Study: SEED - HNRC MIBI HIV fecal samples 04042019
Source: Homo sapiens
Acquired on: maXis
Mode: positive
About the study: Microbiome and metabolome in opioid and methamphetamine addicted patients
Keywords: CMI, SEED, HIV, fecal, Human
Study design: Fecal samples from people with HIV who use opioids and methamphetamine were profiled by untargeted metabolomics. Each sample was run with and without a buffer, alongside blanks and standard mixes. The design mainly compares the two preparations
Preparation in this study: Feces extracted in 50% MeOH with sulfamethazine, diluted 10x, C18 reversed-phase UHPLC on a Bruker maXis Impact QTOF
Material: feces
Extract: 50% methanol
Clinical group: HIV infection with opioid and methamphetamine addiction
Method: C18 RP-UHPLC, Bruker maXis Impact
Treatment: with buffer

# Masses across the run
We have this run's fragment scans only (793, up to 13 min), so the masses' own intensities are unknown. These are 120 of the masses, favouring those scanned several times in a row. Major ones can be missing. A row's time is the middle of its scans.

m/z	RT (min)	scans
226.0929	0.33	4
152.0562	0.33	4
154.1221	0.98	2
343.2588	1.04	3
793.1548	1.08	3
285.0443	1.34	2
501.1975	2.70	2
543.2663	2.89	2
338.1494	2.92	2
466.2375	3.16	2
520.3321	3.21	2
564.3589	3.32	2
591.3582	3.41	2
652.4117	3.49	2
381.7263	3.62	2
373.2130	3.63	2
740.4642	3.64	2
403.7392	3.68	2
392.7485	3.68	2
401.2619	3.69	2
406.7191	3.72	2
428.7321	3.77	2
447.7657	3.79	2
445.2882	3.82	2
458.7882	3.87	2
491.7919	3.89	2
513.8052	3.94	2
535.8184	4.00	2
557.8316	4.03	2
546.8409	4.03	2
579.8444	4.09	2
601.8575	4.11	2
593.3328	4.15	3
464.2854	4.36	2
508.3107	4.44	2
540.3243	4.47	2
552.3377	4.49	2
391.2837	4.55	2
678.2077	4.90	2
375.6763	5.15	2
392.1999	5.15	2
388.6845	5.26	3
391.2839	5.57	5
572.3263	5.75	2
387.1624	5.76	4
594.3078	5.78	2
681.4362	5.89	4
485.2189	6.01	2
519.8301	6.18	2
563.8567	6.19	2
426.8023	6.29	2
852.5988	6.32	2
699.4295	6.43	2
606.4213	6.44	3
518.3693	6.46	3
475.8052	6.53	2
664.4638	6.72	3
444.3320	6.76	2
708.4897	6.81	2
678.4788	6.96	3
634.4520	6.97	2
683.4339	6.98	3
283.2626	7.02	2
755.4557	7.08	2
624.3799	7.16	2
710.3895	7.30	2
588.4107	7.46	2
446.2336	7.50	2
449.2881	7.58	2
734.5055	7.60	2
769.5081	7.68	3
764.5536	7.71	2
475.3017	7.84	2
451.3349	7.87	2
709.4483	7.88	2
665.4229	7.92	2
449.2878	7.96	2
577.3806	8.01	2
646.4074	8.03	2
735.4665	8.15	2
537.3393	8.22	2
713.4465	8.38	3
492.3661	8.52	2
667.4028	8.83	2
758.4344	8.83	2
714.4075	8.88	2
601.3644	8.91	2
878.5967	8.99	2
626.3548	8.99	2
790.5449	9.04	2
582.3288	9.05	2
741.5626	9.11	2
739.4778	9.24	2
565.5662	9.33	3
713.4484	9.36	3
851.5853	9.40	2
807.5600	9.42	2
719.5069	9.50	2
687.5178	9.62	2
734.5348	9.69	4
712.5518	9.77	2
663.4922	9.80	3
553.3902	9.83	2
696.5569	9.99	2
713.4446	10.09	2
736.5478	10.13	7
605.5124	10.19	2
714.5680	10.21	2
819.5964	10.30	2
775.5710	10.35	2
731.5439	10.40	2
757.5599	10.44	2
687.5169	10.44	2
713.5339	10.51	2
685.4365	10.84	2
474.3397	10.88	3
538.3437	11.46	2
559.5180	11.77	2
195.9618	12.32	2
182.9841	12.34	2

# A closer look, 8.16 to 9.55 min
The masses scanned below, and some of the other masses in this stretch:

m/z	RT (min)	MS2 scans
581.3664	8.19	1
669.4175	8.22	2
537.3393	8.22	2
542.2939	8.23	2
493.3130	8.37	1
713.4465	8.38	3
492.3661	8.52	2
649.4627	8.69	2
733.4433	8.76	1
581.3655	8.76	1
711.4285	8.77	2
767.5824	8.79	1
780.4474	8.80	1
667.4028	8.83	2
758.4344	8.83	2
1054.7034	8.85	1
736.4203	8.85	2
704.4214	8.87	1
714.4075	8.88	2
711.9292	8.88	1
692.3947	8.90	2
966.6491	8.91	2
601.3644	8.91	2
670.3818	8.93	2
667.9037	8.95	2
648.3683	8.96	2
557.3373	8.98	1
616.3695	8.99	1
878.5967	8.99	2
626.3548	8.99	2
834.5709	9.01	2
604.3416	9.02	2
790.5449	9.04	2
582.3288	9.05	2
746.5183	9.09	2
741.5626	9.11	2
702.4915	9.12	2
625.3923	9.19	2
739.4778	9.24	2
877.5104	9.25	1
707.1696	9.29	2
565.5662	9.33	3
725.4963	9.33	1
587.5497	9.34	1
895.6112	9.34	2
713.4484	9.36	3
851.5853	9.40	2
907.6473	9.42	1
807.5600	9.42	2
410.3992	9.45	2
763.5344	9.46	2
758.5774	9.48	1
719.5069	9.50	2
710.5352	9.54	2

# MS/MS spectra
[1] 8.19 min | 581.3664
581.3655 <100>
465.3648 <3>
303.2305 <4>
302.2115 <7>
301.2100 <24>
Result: Ion formula probably C30H54NaO9+. Another ion of the same compound would help confirm this.

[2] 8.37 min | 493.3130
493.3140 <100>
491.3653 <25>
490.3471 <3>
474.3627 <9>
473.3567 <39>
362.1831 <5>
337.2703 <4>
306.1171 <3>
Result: The ion is C26H46NaO7+. Another ion of the same compound would help confirm this.

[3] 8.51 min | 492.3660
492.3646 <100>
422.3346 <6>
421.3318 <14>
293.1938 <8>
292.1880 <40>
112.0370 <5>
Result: C27H51NNaO5+; most likely C27H51NO5 as [M+Na]+. No structure assigned. Confidence 0.73. Likely class: Carboxylic acids and derivatives. A better scan would help confirm this.
Peak assignments: m/z 492.3646 C27H51NNaO5+ precursor | m/z 292.1880 C15H27NNaO3+ | m/z 112.0370 C3H7NNaO2+

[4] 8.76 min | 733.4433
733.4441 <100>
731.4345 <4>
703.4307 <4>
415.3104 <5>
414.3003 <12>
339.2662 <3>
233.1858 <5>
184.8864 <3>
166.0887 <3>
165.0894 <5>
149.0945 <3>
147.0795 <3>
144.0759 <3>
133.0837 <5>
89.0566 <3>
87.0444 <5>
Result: Losses from the precursor: CH2O to 703.4307. Small ions: 144.0759 C5H10N3O2+, 87.0444 C4H7O2+. No formula scored well. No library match.

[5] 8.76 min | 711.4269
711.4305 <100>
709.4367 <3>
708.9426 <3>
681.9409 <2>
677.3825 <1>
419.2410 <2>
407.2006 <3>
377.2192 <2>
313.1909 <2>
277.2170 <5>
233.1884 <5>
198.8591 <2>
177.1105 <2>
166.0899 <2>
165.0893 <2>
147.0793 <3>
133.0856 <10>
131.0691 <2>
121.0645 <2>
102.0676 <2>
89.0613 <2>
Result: Small ions: 133.0856 C6H13O3+, 121.0645 C8H9O+. No formula scored well. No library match.

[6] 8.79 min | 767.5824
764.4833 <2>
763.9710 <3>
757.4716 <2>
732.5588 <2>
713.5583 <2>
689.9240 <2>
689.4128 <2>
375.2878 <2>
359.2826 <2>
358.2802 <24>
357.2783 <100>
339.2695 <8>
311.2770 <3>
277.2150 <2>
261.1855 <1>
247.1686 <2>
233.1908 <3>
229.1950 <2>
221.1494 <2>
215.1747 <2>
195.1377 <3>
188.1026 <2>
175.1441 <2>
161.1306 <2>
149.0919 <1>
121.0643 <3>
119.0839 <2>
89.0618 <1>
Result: Ion formula probably C48H79O7+. Another ion of the same compound would help confirm this. Confidence 0.72.
Peak assignments: m/z 357.2783 C24H37O2+

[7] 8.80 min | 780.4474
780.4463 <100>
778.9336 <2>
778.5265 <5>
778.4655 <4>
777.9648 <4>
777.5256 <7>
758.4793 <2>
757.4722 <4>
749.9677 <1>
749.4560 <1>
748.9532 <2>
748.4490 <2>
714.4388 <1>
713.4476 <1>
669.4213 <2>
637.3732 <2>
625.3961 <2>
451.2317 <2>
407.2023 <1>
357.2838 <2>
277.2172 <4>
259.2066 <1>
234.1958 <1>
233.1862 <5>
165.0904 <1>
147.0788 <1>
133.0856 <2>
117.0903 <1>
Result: Small ions: 133.0856 C6H13O3+, 117.0903 C6H13O2+. No formula scored well. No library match.

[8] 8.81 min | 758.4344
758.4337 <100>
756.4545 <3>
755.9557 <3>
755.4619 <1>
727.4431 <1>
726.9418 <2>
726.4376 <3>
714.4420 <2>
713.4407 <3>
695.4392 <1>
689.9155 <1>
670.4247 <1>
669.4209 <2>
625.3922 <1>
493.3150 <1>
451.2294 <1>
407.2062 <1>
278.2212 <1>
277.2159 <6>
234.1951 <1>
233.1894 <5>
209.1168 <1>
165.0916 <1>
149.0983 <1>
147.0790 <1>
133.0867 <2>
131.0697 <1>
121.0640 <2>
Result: Losses from the precursor: CO2 to 714.4420. Small ions: 131.0697 C6H11O3+. No formula scored well. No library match.

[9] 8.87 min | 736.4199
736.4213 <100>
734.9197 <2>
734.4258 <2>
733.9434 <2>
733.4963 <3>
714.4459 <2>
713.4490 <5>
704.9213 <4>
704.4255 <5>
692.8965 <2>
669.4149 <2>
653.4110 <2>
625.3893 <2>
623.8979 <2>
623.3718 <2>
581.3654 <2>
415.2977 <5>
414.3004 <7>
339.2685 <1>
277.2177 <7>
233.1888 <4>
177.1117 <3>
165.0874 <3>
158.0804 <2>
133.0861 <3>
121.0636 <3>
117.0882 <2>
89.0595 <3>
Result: Small ions: 158.0804 C7H12NO3+, 133.0861 C6H13O3+, 89.0595 C4H9O2+. No formula scored well. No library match.

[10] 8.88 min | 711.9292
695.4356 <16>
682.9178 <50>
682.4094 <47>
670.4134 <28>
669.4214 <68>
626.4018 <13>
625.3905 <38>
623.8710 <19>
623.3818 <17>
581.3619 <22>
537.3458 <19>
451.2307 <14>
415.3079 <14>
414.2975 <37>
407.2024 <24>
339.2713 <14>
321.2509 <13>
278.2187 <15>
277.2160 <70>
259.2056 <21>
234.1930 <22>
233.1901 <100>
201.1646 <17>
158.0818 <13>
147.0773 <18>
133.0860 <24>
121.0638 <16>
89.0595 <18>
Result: Small ions: 133.0860 C6H13O3+, 89.0595 C4H9O2+. No formula scored well. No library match.

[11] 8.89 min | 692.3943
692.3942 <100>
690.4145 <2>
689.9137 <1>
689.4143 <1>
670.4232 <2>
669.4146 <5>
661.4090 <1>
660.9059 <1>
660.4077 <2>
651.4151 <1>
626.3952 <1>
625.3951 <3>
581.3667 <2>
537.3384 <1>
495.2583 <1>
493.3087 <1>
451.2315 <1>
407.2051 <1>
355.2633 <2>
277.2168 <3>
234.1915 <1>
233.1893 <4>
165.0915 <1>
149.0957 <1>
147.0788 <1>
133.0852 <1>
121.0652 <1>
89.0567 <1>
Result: Small ions: 149.0957 C10H13O+, 133.0852 C6H13O3+. No formula scored well. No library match.

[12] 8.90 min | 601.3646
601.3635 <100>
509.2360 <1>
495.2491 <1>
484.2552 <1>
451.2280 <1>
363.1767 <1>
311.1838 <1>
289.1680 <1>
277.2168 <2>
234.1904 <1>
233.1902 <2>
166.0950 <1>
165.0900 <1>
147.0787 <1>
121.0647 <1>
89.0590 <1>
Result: Small ions: 121.0647 C8H9O+, 89.0590 C4H9O2+. No formula scored well. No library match.

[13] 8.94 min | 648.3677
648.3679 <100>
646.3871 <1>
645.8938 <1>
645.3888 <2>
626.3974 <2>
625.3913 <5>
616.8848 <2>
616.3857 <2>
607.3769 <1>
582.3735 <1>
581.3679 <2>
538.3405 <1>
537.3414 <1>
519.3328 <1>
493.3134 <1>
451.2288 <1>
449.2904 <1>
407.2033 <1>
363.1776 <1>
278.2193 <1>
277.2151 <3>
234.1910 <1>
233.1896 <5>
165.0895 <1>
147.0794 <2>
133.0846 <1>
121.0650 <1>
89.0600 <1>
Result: Small ions: 121.0650 C8H9O+, 89.0600 C4H9O2+. No formula scored well. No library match.

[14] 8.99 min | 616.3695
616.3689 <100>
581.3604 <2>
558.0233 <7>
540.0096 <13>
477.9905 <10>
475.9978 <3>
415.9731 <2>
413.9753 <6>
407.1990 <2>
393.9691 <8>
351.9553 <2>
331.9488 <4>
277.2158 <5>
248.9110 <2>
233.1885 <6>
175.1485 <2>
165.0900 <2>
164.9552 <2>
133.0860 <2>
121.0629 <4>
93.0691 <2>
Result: Small ions: 133.0860 C6H13O3+, 93.0691 C7H9+. No formula scored well. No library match.

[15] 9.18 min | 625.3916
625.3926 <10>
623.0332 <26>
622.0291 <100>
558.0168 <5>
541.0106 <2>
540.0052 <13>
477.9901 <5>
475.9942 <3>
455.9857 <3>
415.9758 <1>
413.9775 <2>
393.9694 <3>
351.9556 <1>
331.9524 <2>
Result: The ion is C32H58NaO10+. Another ion of the same compound would help confirm this. Much of the strong signal is not assigned to this ion.

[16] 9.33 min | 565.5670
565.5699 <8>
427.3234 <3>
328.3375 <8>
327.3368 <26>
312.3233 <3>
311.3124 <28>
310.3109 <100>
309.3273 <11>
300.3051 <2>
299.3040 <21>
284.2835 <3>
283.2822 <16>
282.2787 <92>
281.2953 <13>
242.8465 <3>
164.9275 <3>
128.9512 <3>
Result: Ion formula probably C36H73N2O2+. The call may need more than this one scan.

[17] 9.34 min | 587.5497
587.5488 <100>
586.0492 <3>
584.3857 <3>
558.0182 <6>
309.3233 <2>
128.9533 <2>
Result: The ion is C36H72N2NaO2+. Another ion of the same compound would help confirm this.

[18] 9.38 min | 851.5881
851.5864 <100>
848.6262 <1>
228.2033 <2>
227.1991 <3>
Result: Tentatively CCCCCCCCCCCC(=O)OCCOCCOCCOCCOCCOCCOCCOCCOCCOCCOc1ccc(CCCCCCCC)cc1 or a related isomer (C46H84O12, [M+Na]+). Another ion of the same compound would help confirm this. Confidence 0.52.
Peak assignments: m/z 851.5864 C46H84NaO12+ precursor | m/z 227.1991 C14H27O2+

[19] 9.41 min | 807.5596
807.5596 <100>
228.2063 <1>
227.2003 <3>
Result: Tentatively CCCCCCCCCCCC(=O)OCCOCCOCCOCCOCCOCCOCCOCCOCCOc1ccc(CCCCCCCC)cc1 or a related isomer (C44H80O11, [M+Na]+). Another ion of the same compound would help confirm this. Confidence 0.68.
Peak assignments: m/z 807.5596 C44H80NaO11+ precursor | m/z 227.2003 C14H27O2+

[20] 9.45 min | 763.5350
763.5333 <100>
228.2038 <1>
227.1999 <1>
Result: Tentatively CCCCCCCCCCCC(=O)OCCOCCOCCOCCOCCOCCOCCOCCOc1ccc(CCCCCCCC)cc1 or a related isomer (C42H76O10, [M+Na]+). Another ion of the same compound would help confirm this. Confidence 0.52.
Peak assignments: m/z 763.5333 C42H76NaO10+ precursor | m/z 227.1999 C14H27O2+

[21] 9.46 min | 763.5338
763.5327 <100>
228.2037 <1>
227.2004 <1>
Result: Tentatively CCCCCCCCCCCC(=O)OCCOCCOCCOCCOCCOCCOCCOCCOc1ccc(CCCCCCCC)cc1 or a related isomer (C42H76O10, [M+Na]+). Another ion of the same compound would help confirm this. Confidence 0.59.
Peak assignments: m/z 763.5327 C42H76NaO10+ precursor | m/z 227.2004 C14H27O2+

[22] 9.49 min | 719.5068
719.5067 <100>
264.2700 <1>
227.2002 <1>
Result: The ion is C40H72NaO9+. Another ion of the same compound would help confirm this.

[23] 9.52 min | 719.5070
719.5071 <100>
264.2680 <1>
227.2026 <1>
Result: The ion is C40H72NaO9+. Another ion of the same compound would help confirm this.

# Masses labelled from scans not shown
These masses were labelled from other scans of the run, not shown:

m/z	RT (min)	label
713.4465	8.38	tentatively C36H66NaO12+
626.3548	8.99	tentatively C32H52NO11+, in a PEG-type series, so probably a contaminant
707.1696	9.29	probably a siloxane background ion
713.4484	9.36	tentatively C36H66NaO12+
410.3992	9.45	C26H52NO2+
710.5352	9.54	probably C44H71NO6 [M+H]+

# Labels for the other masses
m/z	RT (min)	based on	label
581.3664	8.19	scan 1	tentatively C30H54NaO9+
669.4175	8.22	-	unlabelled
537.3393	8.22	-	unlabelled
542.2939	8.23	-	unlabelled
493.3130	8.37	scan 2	probably C26H46NaO7+
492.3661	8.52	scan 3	probably C27H51NO5 [M+Na]+
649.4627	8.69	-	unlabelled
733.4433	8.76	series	probably an ethoxylated polymer, one of a series 44.026 Da apart in neutral mass
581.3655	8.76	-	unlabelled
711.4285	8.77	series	probably an ethoxylated polymer, one of a series 44.026 Da apart in neutral mass
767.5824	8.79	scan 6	tentatively C48H79O7+
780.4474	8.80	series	probably an ethoxylated polymer, one of a series 44.026 Da apart in neutral mass
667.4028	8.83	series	probably an ethoxylated polymer, one of a series 44.026 Da apart in neutral mass
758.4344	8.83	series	probably an ethoxylated polymer, one of a series 44.026 Da apart in neutral mass
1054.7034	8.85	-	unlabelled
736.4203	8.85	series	probably an ethoxylated polymer, one of a series 44.026 Da apart in neutral mass
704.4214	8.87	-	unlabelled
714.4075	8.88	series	probably an ethoxylated polymer, one of a series 44.026 Da apart in neutral mass
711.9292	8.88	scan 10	unlabelled
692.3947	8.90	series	probably an ethoxylated polymer, one of a series 44.026 Da apart in neutral mass
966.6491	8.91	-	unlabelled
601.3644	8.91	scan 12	unlabelled
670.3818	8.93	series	probably an ethoxylated polymer, one of a series 44.026 Da apart in neutral mass
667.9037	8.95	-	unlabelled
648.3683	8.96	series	probably an ethoxylated polymer, one of a series 44.026 Da apart in neutral mass
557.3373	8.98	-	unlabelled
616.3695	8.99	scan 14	unlabelled
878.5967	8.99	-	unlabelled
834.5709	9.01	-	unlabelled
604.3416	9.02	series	probably an ethoxylated polymer, one of a series 44.026 Da apart in neutral mass
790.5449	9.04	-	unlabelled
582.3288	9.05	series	probably an ethoxylated polymer, one of a series 44.026 Da apart in neutral mass
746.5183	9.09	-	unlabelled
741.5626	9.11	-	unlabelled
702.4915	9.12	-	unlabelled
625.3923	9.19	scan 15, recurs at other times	probably C32H58NaO10+ (the spectrum may be mixed) (perhaps background, or a peak's tail)
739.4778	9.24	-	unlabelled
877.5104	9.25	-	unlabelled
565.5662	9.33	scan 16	tentatively C36H73N2O2+
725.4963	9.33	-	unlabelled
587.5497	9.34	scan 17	probably C36H72N2NaO2+
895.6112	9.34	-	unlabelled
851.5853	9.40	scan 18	tentatively CCCCCCCCCCCC(=O)OCCOCCOCCOCCOCCOCCOCCOCCOCCOCCOc1ccc(CCCCCCCC)cc1 or an isomer, C46H84O12 [M+Na]+, usually a lab contaminant
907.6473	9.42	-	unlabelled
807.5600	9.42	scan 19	tentatively CCCCCCCCCCCC(=O)OCCOCCOCCOCCOCCOCCOCCOCCOCCOc1ccc(CCCCCCCC)cc1 or an isomer, C44H80O11 [M+Na]+, usually a lab contaminant
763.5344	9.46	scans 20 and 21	tentatively CCCCCCCCCCCC(=O)OCCOCCOCCOCCOCCOCCOCCOCCOc1ccc(CCCCCCCC)cc1 or an isomer, C42H76O10 [M+Na]+, usually a lab contaminant
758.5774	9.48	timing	probably [M+NH4]+ of the molecule that gives 763.5344 (C42H76O10), usually a lab contaminant
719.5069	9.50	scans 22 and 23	probably C40H72NaO9+

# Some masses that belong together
- At 9.46 min, 2 masses probably come from one molecule, tentatively CCCCCCCCCCCC(=O)OCCOCCOCCOCCOCCOCCOCCOCCOc1ccc(CCCCCCCC)cc1 or an isomer (C42H76O10), usually a lab contaminant: 763.5344 [M+Na]+ and 758.5774 [M+NH4]+.